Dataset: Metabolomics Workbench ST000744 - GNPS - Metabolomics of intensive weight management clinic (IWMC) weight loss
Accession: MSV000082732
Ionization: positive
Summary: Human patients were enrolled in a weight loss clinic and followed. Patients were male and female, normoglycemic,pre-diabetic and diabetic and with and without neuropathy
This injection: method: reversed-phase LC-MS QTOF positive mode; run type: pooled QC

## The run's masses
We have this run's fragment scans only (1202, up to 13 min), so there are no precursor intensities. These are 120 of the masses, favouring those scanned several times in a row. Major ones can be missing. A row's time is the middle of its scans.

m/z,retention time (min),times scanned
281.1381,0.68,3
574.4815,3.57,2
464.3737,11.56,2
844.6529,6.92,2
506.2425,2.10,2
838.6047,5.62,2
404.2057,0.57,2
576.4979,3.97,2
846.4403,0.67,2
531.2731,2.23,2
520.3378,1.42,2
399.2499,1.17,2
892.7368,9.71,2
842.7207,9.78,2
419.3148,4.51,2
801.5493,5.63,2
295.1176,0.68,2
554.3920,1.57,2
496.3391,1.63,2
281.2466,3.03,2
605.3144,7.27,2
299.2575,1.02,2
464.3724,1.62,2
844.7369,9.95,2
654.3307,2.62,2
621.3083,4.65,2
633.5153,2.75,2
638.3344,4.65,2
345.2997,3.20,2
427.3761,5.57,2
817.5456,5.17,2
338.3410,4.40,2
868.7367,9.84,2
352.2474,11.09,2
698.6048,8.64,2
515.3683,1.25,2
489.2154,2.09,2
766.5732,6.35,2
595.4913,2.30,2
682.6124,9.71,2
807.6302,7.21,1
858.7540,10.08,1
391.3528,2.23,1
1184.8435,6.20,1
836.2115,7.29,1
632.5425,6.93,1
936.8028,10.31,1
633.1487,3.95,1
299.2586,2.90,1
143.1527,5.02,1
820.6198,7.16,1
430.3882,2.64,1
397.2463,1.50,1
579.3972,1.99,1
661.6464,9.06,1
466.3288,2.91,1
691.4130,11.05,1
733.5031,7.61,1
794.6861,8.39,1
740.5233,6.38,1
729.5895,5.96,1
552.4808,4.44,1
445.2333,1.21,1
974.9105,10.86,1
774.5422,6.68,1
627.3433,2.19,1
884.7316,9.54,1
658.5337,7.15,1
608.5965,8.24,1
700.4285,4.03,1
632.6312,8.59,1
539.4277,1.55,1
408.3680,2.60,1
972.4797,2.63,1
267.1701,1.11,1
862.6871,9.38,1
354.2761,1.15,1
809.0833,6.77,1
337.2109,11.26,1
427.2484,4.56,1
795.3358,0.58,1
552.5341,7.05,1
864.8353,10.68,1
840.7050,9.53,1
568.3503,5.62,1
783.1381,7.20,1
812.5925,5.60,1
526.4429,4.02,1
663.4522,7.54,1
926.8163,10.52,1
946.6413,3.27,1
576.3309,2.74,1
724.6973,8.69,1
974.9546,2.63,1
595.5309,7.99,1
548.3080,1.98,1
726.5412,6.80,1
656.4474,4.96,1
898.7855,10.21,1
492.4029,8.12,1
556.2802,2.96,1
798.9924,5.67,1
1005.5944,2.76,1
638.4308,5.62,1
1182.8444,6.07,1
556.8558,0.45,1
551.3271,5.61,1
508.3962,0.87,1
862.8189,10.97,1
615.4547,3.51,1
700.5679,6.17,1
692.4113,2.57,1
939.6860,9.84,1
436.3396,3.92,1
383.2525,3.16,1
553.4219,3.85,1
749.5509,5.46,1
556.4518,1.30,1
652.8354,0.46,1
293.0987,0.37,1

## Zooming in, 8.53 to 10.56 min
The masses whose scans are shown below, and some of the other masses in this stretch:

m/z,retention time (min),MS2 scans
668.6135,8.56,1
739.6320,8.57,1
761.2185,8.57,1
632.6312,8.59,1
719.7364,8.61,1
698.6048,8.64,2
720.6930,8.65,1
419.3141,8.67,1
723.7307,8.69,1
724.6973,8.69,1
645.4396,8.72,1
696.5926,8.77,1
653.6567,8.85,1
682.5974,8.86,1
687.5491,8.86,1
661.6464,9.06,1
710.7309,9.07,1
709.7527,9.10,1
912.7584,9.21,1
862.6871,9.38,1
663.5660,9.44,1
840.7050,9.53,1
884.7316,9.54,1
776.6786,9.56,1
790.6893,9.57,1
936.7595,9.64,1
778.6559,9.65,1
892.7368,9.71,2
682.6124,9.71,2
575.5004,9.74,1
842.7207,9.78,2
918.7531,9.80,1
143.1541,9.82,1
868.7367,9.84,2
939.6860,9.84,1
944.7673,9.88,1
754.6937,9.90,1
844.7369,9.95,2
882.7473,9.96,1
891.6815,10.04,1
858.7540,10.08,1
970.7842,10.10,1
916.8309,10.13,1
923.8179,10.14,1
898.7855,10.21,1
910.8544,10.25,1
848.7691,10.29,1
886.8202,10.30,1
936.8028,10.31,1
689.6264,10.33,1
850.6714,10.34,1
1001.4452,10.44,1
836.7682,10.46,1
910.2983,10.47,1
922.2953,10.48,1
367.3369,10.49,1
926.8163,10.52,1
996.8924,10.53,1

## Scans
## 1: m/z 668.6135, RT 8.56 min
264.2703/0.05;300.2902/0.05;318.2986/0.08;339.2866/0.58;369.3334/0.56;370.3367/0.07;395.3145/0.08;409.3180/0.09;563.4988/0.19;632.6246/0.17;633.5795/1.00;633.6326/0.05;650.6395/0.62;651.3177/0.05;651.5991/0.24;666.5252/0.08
Best ion formula, uncertain: C41H82NO5+. This spectrum alone may not be enough to confirm it.

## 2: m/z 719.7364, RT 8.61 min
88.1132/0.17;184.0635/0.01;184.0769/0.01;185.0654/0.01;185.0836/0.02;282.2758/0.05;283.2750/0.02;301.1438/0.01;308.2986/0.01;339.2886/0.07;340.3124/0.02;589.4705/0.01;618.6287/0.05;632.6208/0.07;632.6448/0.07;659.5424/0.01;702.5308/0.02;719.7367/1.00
By mass alone: 88.1132 C5H14N+. Ranked ion formulas (unconfirmed): C47H95N2O2+ 0.10. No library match.

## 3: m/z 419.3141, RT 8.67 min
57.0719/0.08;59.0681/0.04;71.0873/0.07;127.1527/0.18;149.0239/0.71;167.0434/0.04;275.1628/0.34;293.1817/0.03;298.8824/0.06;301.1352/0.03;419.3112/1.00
Ranked ion formulas (unconfirmed): C26H43O4+ 0.33. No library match.

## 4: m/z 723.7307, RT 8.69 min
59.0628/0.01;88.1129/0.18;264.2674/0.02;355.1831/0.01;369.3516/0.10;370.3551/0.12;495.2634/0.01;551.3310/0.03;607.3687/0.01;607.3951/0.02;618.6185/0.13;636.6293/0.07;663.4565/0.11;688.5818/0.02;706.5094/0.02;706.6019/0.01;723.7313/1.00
By mass alone: 88.1129 C5H14N+. Ranked ion formulas (unconfirmed): C46H95N2O3+ 0.22. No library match.

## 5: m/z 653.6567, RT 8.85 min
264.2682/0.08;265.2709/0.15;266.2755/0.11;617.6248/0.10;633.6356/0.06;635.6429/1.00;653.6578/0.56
Ranked ion formulas (unconfirmed): C41H85N2O3+ 0.83. If right, neutral C41H84N2O3, [M+H]+. Under C41H85N2O3+: fragment formulas: 635.6429 C41H83N2O2+, 264.2682 C18H34N+. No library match.

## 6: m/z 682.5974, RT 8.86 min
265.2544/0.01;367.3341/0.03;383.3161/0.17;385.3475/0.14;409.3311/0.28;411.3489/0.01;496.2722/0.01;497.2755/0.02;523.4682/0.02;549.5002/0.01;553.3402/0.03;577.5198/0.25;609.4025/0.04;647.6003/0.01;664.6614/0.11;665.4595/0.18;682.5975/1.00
Lipid: TG 38:1 (C41H76O6, [M+NH4]+).
Peaks: 265.2544 = C18H33O+; 367.3341 = C27H43+; 383.3161 = C23H43O4+; 409.3311 = C25H45O4+; 411.3489 = C25H47O4+; 549.5002 = C39H65O+; 577.5198 = C37H69O4+ loss of C4H11NO2; 682.5975 = precursor

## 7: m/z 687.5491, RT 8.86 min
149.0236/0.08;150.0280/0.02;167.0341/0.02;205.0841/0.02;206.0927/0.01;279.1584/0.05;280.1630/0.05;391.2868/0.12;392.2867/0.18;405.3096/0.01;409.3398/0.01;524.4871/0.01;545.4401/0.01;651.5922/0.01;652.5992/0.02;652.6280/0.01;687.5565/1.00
Appears at about the same time as scan 6, and the two masses fit one molecule, C41H76O6, as [M+NH4]+ there and [M+Na]+ here. The ion is then C41H76NaO6+.
Peaks: 149.0236 = C8H5O3+; 167.0341 = C8H7O4+; 205.0841 = C10H14NaO3+; 391.2868 = C24H39O4+; 687.5565 = precursor

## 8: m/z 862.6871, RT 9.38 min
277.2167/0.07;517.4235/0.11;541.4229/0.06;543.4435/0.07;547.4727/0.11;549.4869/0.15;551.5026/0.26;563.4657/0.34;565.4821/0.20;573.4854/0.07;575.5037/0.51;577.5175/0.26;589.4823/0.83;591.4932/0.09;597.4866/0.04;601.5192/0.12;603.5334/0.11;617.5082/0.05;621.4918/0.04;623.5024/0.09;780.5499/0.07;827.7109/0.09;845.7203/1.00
The ion is C55H92NO6+. (p = 0.94). Class: Glycerolipids.
Peaks: 277.2167 = C18H29O2+; 517.4235 = C33H57O4+; 541.4229 = C35H57O4+; 547.4727 = C35H63O4+; 549.4869 = C35H65O4+; 551.5026 = C35H67O4+; 563.4657 = C35H63O5+; 565.4821 = C35H65O5+; 573.4854 = C37H65O4+; 575.5037 = C37H67O4+; 577.5175 = C37H69O4+; 589.4823 = C37H65O5+; 597.4866 = C39H65O4+; 601.5192 = C39H69O4+; 603.5334 = C39H71O4+; 621.4918 = C41H65O4+; 623.5024 = C41H67O4+

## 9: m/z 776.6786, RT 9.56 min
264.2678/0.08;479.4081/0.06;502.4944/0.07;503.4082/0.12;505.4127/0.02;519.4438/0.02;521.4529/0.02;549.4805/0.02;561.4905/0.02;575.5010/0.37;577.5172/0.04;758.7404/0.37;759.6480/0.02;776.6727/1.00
The ion is C48H90NO6+. (p = 0.94). Class: Glycerolipids.
Peaks: 264.2678 = C18H34N+; 479.4081 = C30H55O4+; 503.4082 = C32H55O4+; 519.4438 = C33H59O4+; 521.4529 = C33H61O4+; 561.4905 = C36H65O4+; 575.5010 = C37H67O4+; 577.5172 = C37H69O4+ loss of C11H21NO2; 759.6480 = C48H87O6+ loss of NH3; 776.6727 = precursor

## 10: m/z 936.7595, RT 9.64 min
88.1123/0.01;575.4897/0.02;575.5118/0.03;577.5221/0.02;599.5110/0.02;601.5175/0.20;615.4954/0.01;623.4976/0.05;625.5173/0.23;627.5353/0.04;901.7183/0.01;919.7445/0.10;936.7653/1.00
Best ion formula, uncertain: C59H102NO7+.
Peaks: 575.4897 = C33H67O7+; 601.5175 = C39H69O4+; 615.4954 = C39H67O5+; 625.5173 = C41H69O4+; 627.5353 = C41H71O4+; 919.7445 = C59H99O7+ loss of NH3; 936.7653 = precursor

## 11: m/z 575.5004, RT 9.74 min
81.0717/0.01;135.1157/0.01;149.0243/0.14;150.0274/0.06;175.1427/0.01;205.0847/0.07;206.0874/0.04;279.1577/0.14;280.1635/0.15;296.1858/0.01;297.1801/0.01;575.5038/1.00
Ranked ion formulas (unconfirmed): C35H68NaO4+ 0.08. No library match.

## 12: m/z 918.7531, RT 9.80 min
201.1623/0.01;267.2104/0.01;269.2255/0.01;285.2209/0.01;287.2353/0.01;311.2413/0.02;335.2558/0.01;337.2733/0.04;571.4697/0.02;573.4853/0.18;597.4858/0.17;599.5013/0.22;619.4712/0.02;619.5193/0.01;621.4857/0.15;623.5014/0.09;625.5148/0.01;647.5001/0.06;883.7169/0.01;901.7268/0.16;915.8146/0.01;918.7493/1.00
Lipid: TG 56:9 (C59H96O6, [M+NH4]+).
Peaks: 267.2104 = C20H27+; 269.2255 = C20H29+; 285.2209 = C20H29O+; 287.2353 = C20H31O+; 335.2558 = C21H35O3+; 337.2733 = C21H37O3+; 571.4697 = C37H63O4+; 573.4853 = C37H65O4+; 597.4858 = C39H65O4+; 599.5013 = C39H67O4+; 619.4712 = C41H63O4+; 621.4857 = C41H65O4+; 623.5014 = C41H67O4+; 625.5148 = C41H69O4+; 647.5001 = C43H67O4+; 883.7169 = C59H95O5+ loss of H2O + NH3; 901.7268 = C59H97O6+ loss of NH3; 918.7493 = precursor

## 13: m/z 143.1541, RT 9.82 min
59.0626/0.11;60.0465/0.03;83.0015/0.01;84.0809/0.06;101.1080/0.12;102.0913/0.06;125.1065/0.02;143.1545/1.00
Likely formula C8H18N2 ([M+H]+, ion C8H19N2+).

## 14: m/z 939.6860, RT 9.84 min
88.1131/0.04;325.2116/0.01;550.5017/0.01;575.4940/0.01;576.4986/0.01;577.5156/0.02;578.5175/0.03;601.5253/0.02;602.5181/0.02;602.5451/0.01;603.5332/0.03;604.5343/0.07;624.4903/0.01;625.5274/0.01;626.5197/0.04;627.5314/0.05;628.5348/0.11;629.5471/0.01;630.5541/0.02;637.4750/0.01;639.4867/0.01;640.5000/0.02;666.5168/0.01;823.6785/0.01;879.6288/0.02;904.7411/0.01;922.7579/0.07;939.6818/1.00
Appears at about the same time as scan 12, and the two masses fit one molecule, C59H96O6, as [M+NH4]+ there and [M+K]+ here. The ion is then C59H96KO6+.
Peaks: 575.4940 = C39H68K+; 577.5156 = C37H69O4+; 578.5175 = C39H71K+•; 602.5181 = C41H71K+•; 603.5332 = C39H71O4+; 604.5343 = C41H73K+•; 626.5197 = C43H71K+•; 627.5314 = C41H71O4+; 628.5348 = C43H73K+•; 629.5471 = C41H73O4+; 637.4750 = C43H66KO+; 639.4867 = C43H68KO+; 879.6288 = C56H88KO5+ loss of C3H8O; 939.6818 = precursor

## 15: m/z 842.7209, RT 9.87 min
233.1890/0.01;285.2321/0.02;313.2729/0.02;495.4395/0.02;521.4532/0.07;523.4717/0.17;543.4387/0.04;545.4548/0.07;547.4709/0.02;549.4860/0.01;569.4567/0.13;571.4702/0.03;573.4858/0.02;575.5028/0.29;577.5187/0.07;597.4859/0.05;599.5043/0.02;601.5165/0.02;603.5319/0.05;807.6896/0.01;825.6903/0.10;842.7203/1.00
Level 3: TG 50:5 | C53H92O6 | [M+NH4]+.
Peaks: 233.1890 = C16H25O+; 313.2729 = C19H37O3+; 495.4395 = C31H59O4+; 521.4532 = C33H61O4+; 523.4717 = C33H63O4+; 543.4387 = C35H59O4+; 545.4548 = C35H61O4+; 547.4709 = C35H63O4+; 549.4860 = C35H65O4+; 569.4567 = C37H61O4+; 571.4702 = C37H63O4+; 573.4858 = C37H65O4+; 575.5028 = C37H67O4+; 577.5187 = C37H69O4+; 597.4859 = C39H65O4+; 599.5043 = C39H67O4+; 601.5165 = C39H69O4+; 603.5319 = C39H71O4+; 807.6896 = C53H91O5+ loss of H2O + NH3; 842.7203 = precursor

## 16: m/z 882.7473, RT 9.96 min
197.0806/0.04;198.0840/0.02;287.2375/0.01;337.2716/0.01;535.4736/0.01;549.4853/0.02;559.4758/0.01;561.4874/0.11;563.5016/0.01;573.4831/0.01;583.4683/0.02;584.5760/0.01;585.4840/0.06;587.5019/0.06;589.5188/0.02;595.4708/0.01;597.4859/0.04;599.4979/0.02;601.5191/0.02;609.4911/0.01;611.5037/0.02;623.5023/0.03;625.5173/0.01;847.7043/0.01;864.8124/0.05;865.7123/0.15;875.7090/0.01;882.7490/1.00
The ion is C56H100NO6+. (p = 0.93). Class: Glycerolipids.
Peaks: 197.0806 = C10H13O4+; 287.2375 = C20H31O+; 337.2716 = C21H37O3+; 535.4736 = C34H63O4+; 549.4853 = C35H65O4+; 559.4758 = C36H63O4+; 561.4874 = C36H65O4+; 563.5016 = C36H67O4+; 583.4683 = C38H63O4+; 584.5760 = C40H74NO+; 585.4840 = C38H65O4+; 587.5019 = C38H67O4+; 589.5188 = C38H69O4+; 595.4708 = C39H63O4+; 597.4859 = C39H65O4+; 601.5191 = C39H69O4+; 609.4911 = C40H65O4+; 611.5037 = C40H67O4+; 623.5023 = C41H67O4+; 625.5173 = C41H69O4+; 882.7490 = precursor

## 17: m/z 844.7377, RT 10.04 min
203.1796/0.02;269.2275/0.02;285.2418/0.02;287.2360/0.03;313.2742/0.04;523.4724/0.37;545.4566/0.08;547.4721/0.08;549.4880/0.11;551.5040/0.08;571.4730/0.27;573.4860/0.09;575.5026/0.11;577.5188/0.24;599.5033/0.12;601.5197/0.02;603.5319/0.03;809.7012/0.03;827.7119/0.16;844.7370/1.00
Lipid: TG 50:4 (C53H94O6, [M+NH4]+).
Peaks: 203.1796 = C15H23+; 269.2275 = C20H29+; 285.2418 = C17H33O3+; 287.2360 = C20H31O+; 313.2742 = C19H37O3+; 523.4724 = C33H63O4+; 545.4566 = C35H61O4+; 547.4721 = C35H63O4+; 549.4880 = C35H65O4+; 551.5040 = C35H67O4+; 571.4730 = C37H63O4+; 573.4860 = C37H65O4+; 575.5026 = C37H67O4+; 577.5188 = C37H69O4+; 599.5033 = C39H67O4+; 601.5197 = C39H69O4+; 603.5319 = C39H71O4+; 809.7012 = C53H93O5+ loss of H2O + NH3; 827.7119 = C53H95O6+ loss of NH3; 844.7370 = precursor

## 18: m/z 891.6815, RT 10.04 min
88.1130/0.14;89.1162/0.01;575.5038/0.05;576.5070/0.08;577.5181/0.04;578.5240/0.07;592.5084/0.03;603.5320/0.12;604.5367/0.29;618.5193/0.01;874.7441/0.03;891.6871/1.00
Best ion formula, uncertain: C55H96KO6+.
Peaks: 575.5038 = C37H67O4+; 576.5070 = C39H69K+•; 577.5181 = C37H69O4+; 603.5320 = C39H71O4+; 604.5367 = C41H73K+•; 891.6871 = precursor

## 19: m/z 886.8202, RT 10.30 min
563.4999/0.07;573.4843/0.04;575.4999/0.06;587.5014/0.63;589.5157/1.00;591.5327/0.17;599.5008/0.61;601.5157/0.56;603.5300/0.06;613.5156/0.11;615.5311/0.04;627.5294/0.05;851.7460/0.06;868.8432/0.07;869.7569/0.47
Formula: undetermined. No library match. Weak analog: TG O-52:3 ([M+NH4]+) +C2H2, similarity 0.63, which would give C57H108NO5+.

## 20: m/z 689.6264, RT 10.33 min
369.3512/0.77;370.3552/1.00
Best ion formula, uncertain: C48H81O2+.

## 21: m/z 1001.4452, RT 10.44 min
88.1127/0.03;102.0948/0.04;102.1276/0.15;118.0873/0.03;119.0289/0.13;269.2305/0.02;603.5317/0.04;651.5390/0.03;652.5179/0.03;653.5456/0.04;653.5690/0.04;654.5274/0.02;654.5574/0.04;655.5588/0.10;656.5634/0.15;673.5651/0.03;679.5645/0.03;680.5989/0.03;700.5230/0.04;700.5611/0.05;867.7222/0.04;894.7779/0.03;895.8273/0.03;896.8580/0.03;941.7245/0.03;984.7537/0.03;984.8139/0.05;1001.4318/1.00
By mass alone: 118.0873 C5H12NO2+, 102.1276 C6H16N+, 88.1127 C5H14N+. Formula: undetermined. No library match.

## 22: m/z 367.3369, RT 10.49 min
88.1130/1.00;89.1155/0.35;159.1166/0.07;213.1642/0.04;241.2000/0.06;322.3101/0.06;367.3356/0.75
By mass alone: 159.1166 C12H15+, 88.1130 C5H14N+. Formula: undetermined. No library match.

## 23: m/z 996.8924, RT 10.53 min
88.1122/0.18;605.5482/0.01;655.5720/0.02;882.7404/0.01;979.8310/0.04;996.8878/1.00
Best ion formula, uncertain: C64H118NO6+. (p = 0.61).
Peaks: 605.5482 = C39H73O4+; 996.8878 = precursor

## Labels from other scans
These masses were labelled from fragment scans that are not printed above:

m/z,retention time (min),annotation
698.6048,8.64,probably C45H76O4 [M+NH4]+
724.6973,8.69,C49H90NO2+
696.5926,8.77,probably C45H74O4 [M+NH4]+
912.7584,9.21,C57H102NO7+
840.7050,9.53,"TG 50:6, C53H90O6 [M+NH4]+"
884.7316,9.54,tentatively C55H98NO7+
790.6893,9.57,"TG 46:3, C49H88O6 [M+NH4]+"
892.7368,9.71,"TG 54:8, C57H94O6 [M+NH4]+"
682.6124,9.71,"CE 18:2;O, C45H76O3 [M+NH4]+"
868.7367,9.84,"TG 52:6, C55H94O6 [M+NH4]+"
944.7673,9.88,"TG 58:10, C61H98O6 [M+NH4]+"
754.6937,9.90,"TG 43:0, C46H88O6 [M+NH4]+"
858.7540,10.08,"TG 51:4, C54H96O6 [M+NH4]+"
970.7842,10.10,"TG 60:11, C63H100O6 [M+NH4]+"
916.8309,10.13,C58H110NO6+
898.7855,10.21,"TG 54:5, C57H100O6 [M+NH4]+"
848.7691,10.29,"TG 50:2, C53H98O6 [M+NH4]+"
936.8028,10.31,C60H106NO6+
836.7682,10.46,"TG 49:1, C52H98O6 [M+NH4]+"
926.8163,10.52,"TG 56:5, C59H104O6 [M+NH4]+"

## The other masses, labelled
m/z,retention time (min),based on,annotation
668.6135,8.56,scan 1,tentatively C41H82NO5+
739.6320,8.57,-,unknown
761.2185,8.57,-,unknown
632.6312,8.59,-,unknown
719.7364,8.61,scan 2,unknown
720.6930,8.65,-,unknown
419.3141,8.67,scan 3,unknown
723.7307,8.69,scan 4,unknown
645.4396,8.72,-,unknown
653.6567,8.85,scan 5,unknown
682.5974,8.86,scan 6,"TG 38:1, C41H76O6 [M+NH4]+"
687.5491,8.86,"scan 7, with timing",probably [M+Na]+ of the molecule that gives 682.5974 (TG 38:1)
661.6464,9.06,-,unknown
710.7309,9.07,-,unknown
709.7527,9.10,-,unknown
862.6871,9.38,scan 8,C55H92NO6+
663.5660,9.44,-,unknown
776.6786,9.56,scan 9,C48H90NO6+
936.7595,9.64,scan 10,tentatively C59H102NO7+
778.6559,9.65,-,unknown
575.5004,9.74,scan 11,unknown
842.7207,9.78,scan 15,"TG 50:5, C53H92O6 [M+NH4]+"
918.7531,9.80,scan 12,"TG 56:9, C59H96O6 [M+NH4]+"
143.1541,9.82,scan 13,probably C8H18N2 [M+H]+
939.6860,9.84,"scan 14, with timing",probably [M+K]+ of the molecule that gives 918.7531 (TG 56:9)
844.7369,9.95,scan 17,"TG 50:4, C53H94O6 [M+NH4]+"
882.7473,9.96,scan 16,C56H100NO6+
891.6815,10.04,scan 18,tentatively C55H96KO6+
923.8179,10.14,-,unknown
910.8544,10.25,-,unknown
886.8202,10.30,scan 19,unknown
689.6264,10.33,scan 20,tentatively C48H81O2+
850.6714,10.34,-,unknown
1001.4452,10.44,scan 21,unknown
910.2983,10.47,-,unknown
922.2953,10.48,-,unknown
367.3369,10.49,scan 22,unknown
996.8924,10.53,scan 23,tentatively C64H118NO6+

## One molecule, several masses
- At 8.86 min, 2 masses probably come from one molecule, TG 38:1 (C41H76O6): 682.5974 [M+NH4]+ and 687.5491 [M+Na]+.
- At 9.80 min, 2 masses probably come from one molecule, TG 56:9 (C59H96O6): 918.7531 [M+NH4]+ and 939.6860 [M+K]+.